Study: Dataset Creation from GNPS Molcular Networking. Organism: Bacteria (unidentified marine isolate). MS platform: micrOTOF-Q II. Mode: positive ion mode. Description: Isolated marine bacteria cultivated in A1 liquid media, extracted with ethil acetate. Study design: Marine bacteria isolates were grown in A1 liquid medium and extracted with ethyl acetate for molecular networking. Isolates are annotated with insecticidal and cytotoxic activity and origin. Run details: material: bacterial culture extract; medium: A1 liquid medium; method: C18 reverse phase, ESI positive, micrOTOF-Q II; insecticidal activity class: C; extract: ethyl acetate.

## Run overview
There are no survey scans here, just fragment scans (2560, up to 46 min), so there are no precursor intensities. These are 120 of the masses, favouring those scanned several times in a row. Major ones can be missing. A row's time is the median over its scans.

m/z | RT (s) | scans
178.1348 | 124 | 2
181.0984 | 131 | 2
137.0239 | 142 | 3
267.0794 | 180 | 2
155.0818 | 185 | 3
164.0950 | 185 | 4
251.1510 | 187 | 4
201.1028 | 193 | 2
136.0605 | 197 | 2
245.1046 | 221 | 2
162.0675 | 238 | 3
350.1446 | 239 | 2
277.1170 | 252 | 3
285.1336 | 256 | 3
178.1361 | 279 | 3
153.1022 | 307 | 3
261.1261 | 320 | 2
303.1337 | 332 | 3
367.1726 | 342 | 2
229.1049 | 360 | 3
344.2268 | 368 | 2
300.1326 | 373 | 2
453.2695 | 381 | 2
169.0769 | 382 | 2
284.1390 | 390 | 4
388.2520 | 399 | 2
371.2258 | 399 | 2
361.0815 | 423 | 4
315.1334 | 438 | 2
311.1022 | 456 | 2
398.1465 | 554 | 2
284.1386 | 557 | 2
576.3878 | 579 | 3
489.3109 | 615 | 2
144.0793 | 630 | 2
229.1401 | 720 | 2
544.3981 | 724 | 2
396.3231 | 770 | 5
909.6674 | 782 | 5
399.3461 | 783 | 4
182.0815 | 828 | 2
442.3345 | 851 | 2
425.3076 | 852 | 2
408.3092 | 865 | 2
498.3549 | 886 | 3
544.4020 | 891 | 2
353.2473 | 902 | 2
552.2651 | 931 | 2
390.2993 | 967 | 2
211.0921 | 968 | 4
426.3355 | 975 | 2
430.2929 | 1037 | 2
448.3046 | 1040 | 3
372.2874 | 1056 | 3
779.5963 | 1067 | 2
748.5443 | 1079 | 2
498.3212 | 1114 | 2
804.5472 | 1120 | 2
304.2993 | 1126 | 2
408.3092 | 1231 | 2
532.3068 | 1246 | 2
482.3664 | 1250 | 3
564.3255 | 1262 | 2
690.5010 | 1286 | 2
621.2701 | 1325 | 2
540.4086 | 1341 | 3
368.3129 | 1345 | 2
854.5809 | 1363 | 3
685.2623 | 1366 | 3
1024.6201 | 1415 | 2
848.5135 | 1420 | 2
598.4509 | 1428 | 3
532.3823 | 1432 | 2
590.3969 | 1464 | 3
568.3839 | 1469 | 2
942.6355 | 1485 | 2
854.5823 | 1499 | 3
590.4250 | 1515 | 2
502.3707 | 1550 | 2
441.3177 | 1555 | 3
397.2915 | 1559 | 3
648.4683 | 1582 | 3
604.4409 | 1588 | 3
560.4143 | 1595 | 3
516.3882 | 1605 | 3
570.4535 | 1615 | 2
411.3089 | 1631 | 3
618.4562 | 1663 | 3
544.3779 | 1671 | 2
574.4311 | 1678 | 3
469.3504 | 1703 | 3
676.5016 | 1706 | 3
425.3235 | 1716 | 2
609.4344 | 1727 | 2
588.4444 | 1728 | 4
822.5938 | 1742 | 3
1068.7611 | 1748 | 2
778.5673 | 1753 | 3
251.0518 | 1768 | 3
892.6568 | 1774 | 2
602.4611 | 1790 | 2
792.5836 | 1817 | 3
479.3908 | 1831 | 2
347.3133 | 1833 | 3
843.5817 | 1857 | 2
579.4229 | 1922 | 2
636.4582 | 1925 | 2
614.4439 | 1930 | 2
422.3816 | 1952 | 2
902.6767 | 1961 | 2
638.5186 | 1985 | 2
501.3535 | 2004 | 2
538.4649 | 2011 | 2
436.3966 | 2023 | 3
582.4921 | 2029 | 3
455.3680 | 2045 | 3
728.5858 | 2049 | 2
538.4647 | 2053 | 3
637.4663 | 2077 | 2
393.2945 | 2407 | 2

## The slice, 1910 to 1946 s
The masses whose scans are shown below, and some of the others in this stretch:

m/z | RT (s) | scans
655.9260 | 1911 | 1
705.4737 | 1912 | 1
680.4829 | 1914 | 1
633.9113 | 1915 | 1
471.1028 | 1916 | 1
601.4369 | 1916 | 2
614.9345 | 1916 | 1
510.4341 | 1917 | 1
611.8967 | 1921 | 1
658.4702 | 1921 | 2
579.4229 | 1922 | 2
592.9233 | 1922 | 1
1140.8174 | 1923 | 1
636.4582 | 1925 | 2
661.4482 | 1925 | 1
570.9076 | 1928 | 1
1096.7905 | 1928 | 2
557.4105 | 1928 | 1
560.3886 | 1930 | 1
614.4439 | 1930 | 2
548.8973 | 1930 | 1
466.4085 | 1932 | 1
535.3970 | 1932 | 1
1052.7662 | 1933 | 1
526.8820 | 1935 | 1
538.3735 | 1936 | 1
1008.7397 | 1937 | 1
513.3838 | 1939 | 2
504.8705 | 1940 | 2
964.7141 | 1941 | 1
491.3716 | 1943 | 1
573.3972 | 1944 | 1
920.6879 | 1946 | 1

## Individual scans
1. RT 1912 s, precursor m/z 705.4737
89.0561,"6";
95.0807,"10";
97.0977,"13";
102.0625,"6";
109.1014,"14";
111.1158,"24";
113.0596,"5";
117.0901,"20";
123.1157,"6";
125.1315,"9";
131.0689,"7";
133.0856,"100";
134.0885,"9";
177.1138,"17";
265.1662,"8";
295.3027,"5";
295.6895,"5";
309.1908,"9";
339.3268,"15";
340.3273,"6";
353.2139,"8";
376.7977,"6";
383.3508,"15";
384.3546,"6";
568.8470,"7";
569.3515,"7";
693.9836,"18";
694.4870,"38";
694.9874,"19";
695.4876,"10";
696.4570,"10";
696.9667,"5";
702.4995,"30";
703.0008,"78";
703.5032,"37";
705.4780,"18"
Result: Low-mass fragments fit 125.1315 C9H17+, 111.1158 C8H15+, 109.1014 C8H13+. No confident formula. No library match.

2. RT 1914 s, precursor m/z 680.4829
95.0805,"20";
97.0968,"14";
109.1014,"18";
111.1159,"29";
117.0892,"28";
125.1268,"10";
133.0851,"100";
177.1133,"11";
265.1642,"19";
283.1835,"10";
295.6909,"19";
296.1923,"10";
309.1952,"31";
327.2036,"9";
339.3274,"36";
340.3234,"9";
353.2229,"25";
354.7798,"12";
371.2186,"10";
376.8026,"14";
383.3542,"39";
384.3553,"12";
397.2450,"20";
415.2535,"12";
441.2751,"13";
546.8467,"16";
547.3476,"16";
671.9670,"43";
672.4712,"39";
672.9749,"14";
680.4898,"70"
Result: Low-mass fragments fit 111.1159 C8H15+, 109.1014 C8H13+. No confident formula. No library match.

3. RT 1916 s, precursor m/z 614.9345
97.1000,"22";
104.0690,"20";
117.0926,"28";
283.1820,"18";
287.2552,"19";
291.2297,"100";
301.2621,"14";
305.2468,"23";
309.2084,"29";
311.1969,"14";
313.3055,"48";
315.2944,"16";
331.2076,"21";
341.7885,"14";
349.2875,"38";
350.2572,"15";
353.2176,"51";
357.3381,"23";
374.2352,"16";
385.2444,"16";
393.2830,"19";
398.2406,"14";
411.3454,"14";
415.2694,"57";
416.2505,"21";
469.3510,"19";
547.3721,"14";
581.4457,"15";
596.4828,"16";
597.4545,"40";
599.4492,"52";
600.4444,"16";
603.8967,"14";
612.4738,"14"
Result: Low-mass fragments fit 104.0690 C4H10NO2+, 97.1000 C7H13+. No confident formula. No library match.

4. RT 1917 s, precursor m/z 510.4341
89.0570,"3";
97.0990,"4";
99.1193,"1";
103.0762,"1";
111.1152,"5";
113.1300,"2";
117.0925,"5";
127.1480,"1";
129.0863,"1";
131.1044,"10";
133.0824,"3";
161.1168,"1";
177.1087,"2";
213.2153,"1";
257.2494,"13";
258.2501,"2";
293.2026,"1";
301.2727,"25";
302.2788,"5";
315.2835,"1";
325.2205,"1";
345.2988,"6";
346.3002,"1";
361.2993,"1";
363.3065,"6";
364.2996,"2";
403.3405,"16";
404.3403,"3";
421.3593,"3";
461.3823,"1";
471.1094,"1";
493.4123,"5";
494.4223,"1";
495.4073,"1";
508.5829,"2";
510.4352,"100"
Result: Ion C27H60NO7+, likely [M+NH4]+ of C27H56O7; structure open.

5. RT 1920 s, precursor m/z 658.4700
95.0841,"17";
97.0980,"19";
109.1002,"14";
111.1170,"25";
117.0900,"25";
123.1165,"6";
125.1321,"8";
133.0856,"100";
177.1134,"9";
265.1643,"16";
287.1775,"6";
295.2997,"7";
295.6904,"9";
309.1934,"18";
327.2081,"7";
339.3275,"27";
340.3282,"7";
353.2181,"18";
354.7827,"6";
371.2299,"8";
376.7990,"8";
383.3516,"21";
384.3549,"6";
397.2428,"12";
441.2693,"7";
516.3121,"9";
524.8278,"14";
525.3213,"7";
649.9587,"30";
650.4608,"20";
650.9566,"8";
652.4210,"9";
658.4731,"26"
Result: Ion formula probably C32H68NO12+. Confidence 0.58.
Peak formulas, by exact mass:
- 658.4731: C32H68NO12+ precursor
- 441.2693: C20H41O10+
- 397.2428: C18H37O9+
- 371.2299: C16H35O9+
- 339.3275: C22H43O2+
- 327.2081: C25H27+
- 295.2997: C20H39O+
- 287.1775: C22H23+
- 265.1643: C12H25O6+
- 133.0856: C6H13O3+
- 125.1321: C9H17+
- 123.1165: C9H15+
- 117.0900: C6H13O2+
- 111.1170: C8H15+
- 109.1002: C8H13+
- 95.0841: C7H11+
Chance of each structure for C32H64O12 [M+NH4]+:
- 18% CCCCCCCCCCCC(=O)OCCOCCOCCOCCOCCOCCOCCOCCOCCOCCO
- 82% something else

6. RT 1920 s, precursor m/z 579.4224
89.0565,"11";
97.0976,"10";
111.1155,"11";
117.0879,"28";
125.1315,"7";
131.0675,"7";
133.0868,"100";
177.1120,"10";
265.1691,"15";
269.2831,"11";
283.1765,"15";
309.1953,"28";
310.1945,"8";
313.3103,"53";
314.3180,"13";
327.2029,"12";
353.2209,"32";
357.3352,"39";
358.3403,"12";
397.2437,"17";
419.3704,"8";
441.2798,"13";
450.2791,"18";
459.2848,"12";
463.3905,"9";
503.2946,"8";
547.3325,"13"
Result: Low-mass fragments fit 125.1315 C9H17+, 111.1155 C8H15+. No confident formula. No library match.

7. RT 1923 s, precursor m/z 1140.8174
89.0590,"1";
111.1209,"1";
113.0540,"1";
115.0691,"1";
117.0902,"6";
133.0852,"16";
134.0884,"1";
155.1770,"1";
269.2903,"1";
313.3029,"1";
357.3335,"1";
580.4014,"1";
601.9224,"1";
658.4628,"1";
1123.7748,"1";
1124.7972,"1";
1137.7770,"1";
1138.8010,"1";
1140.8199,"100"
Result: Ion C56H118NO21+, likely [M+NH4]+ of C56H114O21; structure open. Confidence 0.79.
Peak formulas, by exact mass:
- 1140.8199: C56H118NO21+ precursor
- 357.3335: C22H45O3+
- 155.1770: C11H23+
- 133.0852: C6H13O3+
- 117.0902: C6H13O2+
- 89.0590: C4H9O2+
Chance of each structure for C56H114O21 [M+NH4]+:
- 52% Polyethylene glycol cetyl ether, CCCCCCCCCCCCCCCCOCCOCCOCCOCCOCCOCCOCCOCCOCCOCCOCCOCCOCCOCCOCCOCCOCCOCCOCCOCCO
- 3% CC(C)CCCCCCCCCCCCCOCCOCCOCCOCCOCCOCCOCCOCCOCCOCCOCCOCCOCCOCCOCCOCCOCCOCCOCCOCCO
- 45% something else

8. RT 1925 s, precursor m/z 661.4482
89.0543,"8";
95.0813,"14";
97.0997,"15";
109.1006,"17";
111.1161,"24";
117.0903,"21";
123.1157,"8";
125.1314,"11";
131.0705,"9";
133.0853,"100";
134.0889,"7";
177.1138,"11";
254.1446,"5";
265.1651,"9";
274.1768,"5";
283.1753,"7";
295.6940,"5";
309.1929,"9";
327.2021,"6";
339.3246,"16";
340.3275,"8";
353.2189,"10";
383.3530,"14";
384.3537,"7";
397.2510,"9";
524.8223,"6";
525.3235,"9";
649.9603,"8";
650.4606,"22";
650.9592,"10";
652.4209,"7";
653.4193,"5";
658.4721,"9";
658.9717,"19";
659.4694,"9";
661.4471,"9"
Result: Low-mass fragments fit 125.1314 C9H17+, 111.1161 C8H15+, 97.0997 C7H13+. No confident formula. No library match.

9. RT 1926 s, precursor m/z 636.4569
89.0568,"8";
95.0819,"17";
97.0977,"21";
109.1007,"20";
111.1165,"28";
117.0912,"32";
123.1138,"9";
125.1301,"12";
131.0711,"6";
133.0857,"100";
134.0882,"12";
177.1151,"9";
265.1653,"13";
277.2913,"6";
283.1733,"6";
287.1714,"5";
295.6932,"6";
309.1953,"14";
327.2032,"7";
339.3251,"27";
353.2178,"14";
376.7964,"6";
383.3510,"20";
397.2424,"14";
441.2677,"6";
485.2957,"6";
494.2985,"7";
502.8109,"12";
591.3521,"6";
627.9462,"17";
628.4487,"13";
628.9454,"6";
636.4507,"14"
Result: Low-mass fragments fit 125.1301 C9H17+, 111.1165 C8H15+. No confident formula. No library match.

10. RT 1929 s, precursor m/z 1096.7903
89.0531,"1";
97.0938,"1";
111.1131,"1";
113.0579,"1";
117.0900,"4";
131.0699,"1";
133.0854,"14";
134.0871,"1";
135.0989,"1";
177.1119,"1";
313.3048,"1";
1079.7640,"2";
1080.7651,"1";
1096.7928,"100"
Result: Ion C54H114NO20+, likely [M+NH4]+ of C54H110O20; structure open. Confidence 0.92.
Peak formulas, by exact mass:
- 1096.7928: C54H114NO20+ precursor
- 1080.7651: C53H110NO20+
- 1079.7640: C54H111O20+
- 177.1119: C8H17O4+
- 133.0854: C6H13O3+
- 131.0699: C6H11O3+
- 117.0900: C6H13O2+
- 113.0579: C6H9O2+
Chance of each structure for C54H110O20 [M+NH4]+:
- 48% CCCCCCCCCCCCCCCCOCCOCCOCCOCCOCCOCCOCCOCCOCCOCCOCCOCCOCCOCCOCCOCCOCCOCCOCCO
- 52% something else

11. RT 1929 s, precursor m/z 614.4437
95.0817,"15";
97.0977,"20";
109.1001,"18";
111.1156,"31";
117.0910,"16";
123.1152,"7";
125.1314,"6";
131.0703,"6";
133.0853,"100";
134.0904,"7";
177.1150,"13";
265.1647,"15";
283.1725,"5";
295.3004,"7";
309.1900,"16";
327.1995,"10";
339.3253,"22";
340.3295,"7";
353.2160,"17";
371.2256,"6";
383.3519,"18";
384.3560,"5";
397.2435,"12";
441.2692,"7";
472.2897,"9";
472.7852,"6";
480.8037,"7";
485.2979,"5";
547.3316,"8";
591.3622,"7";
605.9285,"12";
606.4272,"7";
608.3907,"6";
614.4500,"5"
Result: Ion formula probably C30H64NO11+. Confidence 0.59.
Peak formulas, by exact mass:
- 614.4500: C30H64NO11+ precursor
- 485.2979: C22H45O11+
- 441.2692: C20H41O10+
- 397.2435: C18H37O9+
- 371.2256: C16H35O9+
- 353.2160: C16H33O8+
- 327.1995: C14H31O8+
- 309.1900: C14H29O7+
- 295.3004: C20H39O+
- 283.1725: C12H27O7+
- 265.1647: C12H25O6+
- 133.0853: C6H13O3+
- 131.0703: C6H11O3+
- 125.1314: C9H17+
- 123.1152: C9H15+
- 117.0910: C6H13O2+
- 111.1156: C8H15+
- 109.1001: C8H13+

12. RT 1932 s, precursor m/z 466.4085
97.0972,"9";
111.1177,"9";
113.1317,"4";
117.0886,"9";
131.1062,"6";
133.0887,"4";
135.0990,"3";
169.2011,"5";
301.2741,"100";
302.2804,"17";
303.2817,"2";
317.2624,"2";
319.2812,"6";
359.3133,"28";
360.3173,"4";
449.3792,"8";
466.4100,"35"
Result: Ion C25H56NO6+, likely [M+NH4]+ of C25H52O6; structure open. Some main peaks are unassigned, so the spectrum may be mixed.

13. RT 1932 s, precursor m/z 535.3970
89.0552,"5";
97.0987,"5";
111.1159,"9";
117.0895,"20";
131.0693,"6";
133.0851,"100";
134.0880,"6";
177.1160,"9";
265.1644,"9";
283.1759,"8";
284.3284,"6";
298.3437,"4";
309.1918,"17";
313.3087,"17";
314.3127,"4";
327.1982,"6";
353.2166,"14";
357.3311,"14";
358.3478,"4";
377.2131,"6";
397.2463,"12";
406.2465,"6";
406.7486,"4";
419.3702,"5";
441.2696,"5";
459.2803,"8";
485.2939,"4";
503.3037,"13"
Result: Ion formula probably C32H55O6+. Confidence 0.60.
Peak formulas, by exact mass:
- 357.3311: C22H45O3+
- 313.3087: C20H41O2+
- 265.1644: C12H25O6+
- 131.0693: C6H11O3+
- 117.0895: C6H13O2+
- 111.1159: C8H15+

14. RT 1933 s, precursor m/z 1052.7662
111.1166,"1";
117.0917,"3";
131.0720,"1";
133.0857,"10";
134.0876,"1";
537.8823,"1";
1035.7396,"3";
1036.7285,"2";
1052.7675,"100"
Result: Ion C52H110NO19+, likely [M+NH4]+ of C52H106O19; structure open. Confidence 0.75.
Peak formulas, by exact mass:
- 1052.7675: C52H110NO19+ precursor
- 1036.7285: C51H106NO19+
- 1035.7396: C52H107O19+
- 133.0857: C6H13O3+
- 117.0917: C6H13O2+
- 111.1166: C8H15+
Chance of each structure for C52H106O19 [M+NH4]+:
- 46% CCCCCCCCCCCCCCCCOCCOCCOCCOCCOCCOCCOCCOCCOCCOCCOCCOCCOCCOCCOCCOCCOCCOCCO
- 54% something else

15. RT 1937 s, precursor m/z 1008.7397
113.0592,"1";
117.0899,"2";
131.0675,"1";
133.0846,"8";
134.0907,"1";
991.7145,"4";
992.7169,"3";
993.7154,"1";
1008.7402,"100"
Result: Tentatively CCCCCCCCCCCCCCCCOCCOCCOCCOCCOCCOCCOCCOCCOCCOCCOCCOCCOCCOCCOCCOCCOCCO or a related isomer (C50H102O18, [M+NH4]+). Confidence 0.64. Class: Organooxygen compounds.
Peak formulas, by exact mass:
- 1008.7402: C50H106NO18+ precursor
- 991.7145: C50H103O18+
- 133.0846: C6H13O3+
- 117.0899: C6H13O2+
- 113.0592: C6H9O2+

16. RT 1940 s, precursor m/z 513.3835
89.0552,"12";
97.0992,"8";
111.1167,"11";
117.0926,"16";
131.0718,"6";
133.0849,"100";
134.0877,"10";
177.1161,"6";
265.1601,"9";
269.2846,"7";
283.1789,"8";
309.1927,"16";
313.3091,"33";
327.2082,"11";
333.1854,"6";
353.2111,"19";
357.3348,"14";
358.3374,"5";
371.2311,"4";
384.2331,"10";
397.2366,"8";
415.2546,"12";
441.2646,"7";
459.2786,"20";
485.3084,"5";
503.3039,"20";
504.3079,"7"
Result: Low-mass fragments fit 111.1167 C8H15+, 97.0992 C7H13+. No confident formula. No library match.

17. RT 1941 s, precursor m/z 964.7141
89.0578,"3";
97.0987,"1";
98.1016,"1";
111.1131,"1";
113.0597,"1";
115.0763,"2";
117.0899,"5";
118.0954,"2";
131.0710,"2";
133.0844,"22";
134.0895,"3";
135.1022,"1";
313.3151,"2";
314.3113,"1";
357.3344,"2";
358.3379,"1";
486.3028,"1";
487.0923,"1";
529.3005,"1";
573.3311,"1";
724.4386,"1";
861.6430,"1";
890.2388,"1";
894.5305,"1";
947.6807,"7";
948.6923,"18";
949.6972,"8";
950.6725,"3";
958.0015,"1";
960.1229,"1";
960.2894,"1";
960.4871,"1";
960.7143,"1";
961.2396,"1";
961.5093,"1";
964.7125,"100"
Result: Losses from the precursor: NH3 to 947.6807. Low-mass fragments fit 89.0578 C4H9O2+. No confident formula. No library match.

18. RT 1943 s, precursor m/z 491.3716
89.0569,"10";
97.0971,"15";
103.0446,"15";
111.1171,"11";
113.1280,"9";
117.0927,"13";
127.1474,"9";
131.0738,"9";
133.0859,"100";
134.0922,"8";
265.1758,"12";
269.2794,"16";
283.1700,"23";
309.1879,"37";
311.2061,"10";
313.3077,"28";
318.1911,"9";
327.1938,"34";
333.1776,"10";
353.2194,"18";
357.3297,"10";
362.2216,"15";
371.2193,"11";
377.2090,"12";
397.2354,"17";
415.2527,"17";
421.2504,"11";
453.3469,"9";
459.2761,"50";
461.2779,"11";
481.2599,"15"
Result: Low-mass fragments fit 127.1474 C9H19+, 111.1171 C8H15+. No confident formula. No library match.

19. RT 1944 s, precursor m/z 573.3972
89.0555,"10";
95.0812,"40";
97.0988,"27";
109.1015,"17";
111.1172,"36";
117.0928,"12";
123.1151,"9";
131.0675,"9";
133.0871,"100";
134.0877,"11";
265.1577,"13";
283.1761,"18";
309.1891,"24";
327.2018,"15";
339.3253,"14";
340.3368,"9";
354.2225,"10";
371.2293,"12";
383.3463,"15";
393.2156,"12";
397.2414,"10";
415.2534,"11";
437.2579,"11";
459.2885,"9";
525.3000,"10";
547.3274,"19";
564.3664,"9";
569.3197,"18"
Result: Low-mass fragments fit 111.1172 C8H15+, 109.1015 C8H13+. No confident formula. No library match.

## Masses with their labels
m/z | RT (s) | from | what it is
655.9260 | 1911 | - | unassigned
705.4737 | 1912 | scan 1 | unassigned
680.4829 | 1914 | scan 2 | unassigned
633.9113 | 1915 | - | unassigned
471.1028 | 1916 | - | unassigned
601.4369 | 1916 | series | probably an ethoxylated polymer, one of a series with steps of C2H4O
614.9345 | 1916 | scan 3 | unassigned
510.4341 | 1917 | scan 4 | probably C27H56O7 [M+NH4]+, in a PEG-type series, so probably a contaminant
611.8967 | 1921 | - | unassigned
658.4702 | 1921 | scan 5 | tentatively C32H68NO12+
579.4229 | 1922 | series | probably an ethoxylated polymer, one of a series with steps of C2H4O
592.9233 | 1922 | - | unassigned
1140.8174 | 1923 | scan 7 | probably C56H114O21 [M+NH4]+
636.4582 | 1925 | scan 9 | unassigned
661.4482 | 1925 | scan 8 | unassigned
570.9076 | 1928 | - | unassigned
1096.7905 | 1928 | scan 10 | probably C54H110O20 [M+NH4]+
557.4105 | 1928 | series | probably an ethoxylated polymer, one of a series with steps of C2H4O
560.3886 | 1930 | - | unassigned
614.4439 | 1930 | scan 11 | tentatively C30H64NO11+
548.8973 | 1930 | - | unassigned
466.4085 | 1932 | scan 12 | probably C25H52O6 [M+NH4]+ (the spectrum may be mixed)
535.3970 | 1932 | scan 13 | tentatively C32H55O6+, in a PEG-type series, so probably a contaminant
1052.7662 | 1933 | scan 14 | probably C52H106O19 [M+NH4]+
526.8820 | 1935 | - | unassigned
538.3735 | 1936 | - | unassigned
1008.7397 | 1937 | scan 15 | tentatively CCCCCCCCCCCCCCCCOCCOCCOCCOCCOCCOCCOCCOCCOCCOCCOCCOCCOCCOCCOCCOCCOCCO or an isomer, C50H102O18 [M+NH4]+, usually a lab contaminant
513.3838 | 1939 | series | probably an ethoxylated polymer, one of a series with steps of C2H4O
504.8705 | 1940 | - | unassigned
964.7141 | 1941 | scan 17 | unassigned
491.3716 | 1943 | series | probably an ethoxylated polymer, one of a series with steps of C2H4O
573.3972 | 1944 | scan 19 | unassigned
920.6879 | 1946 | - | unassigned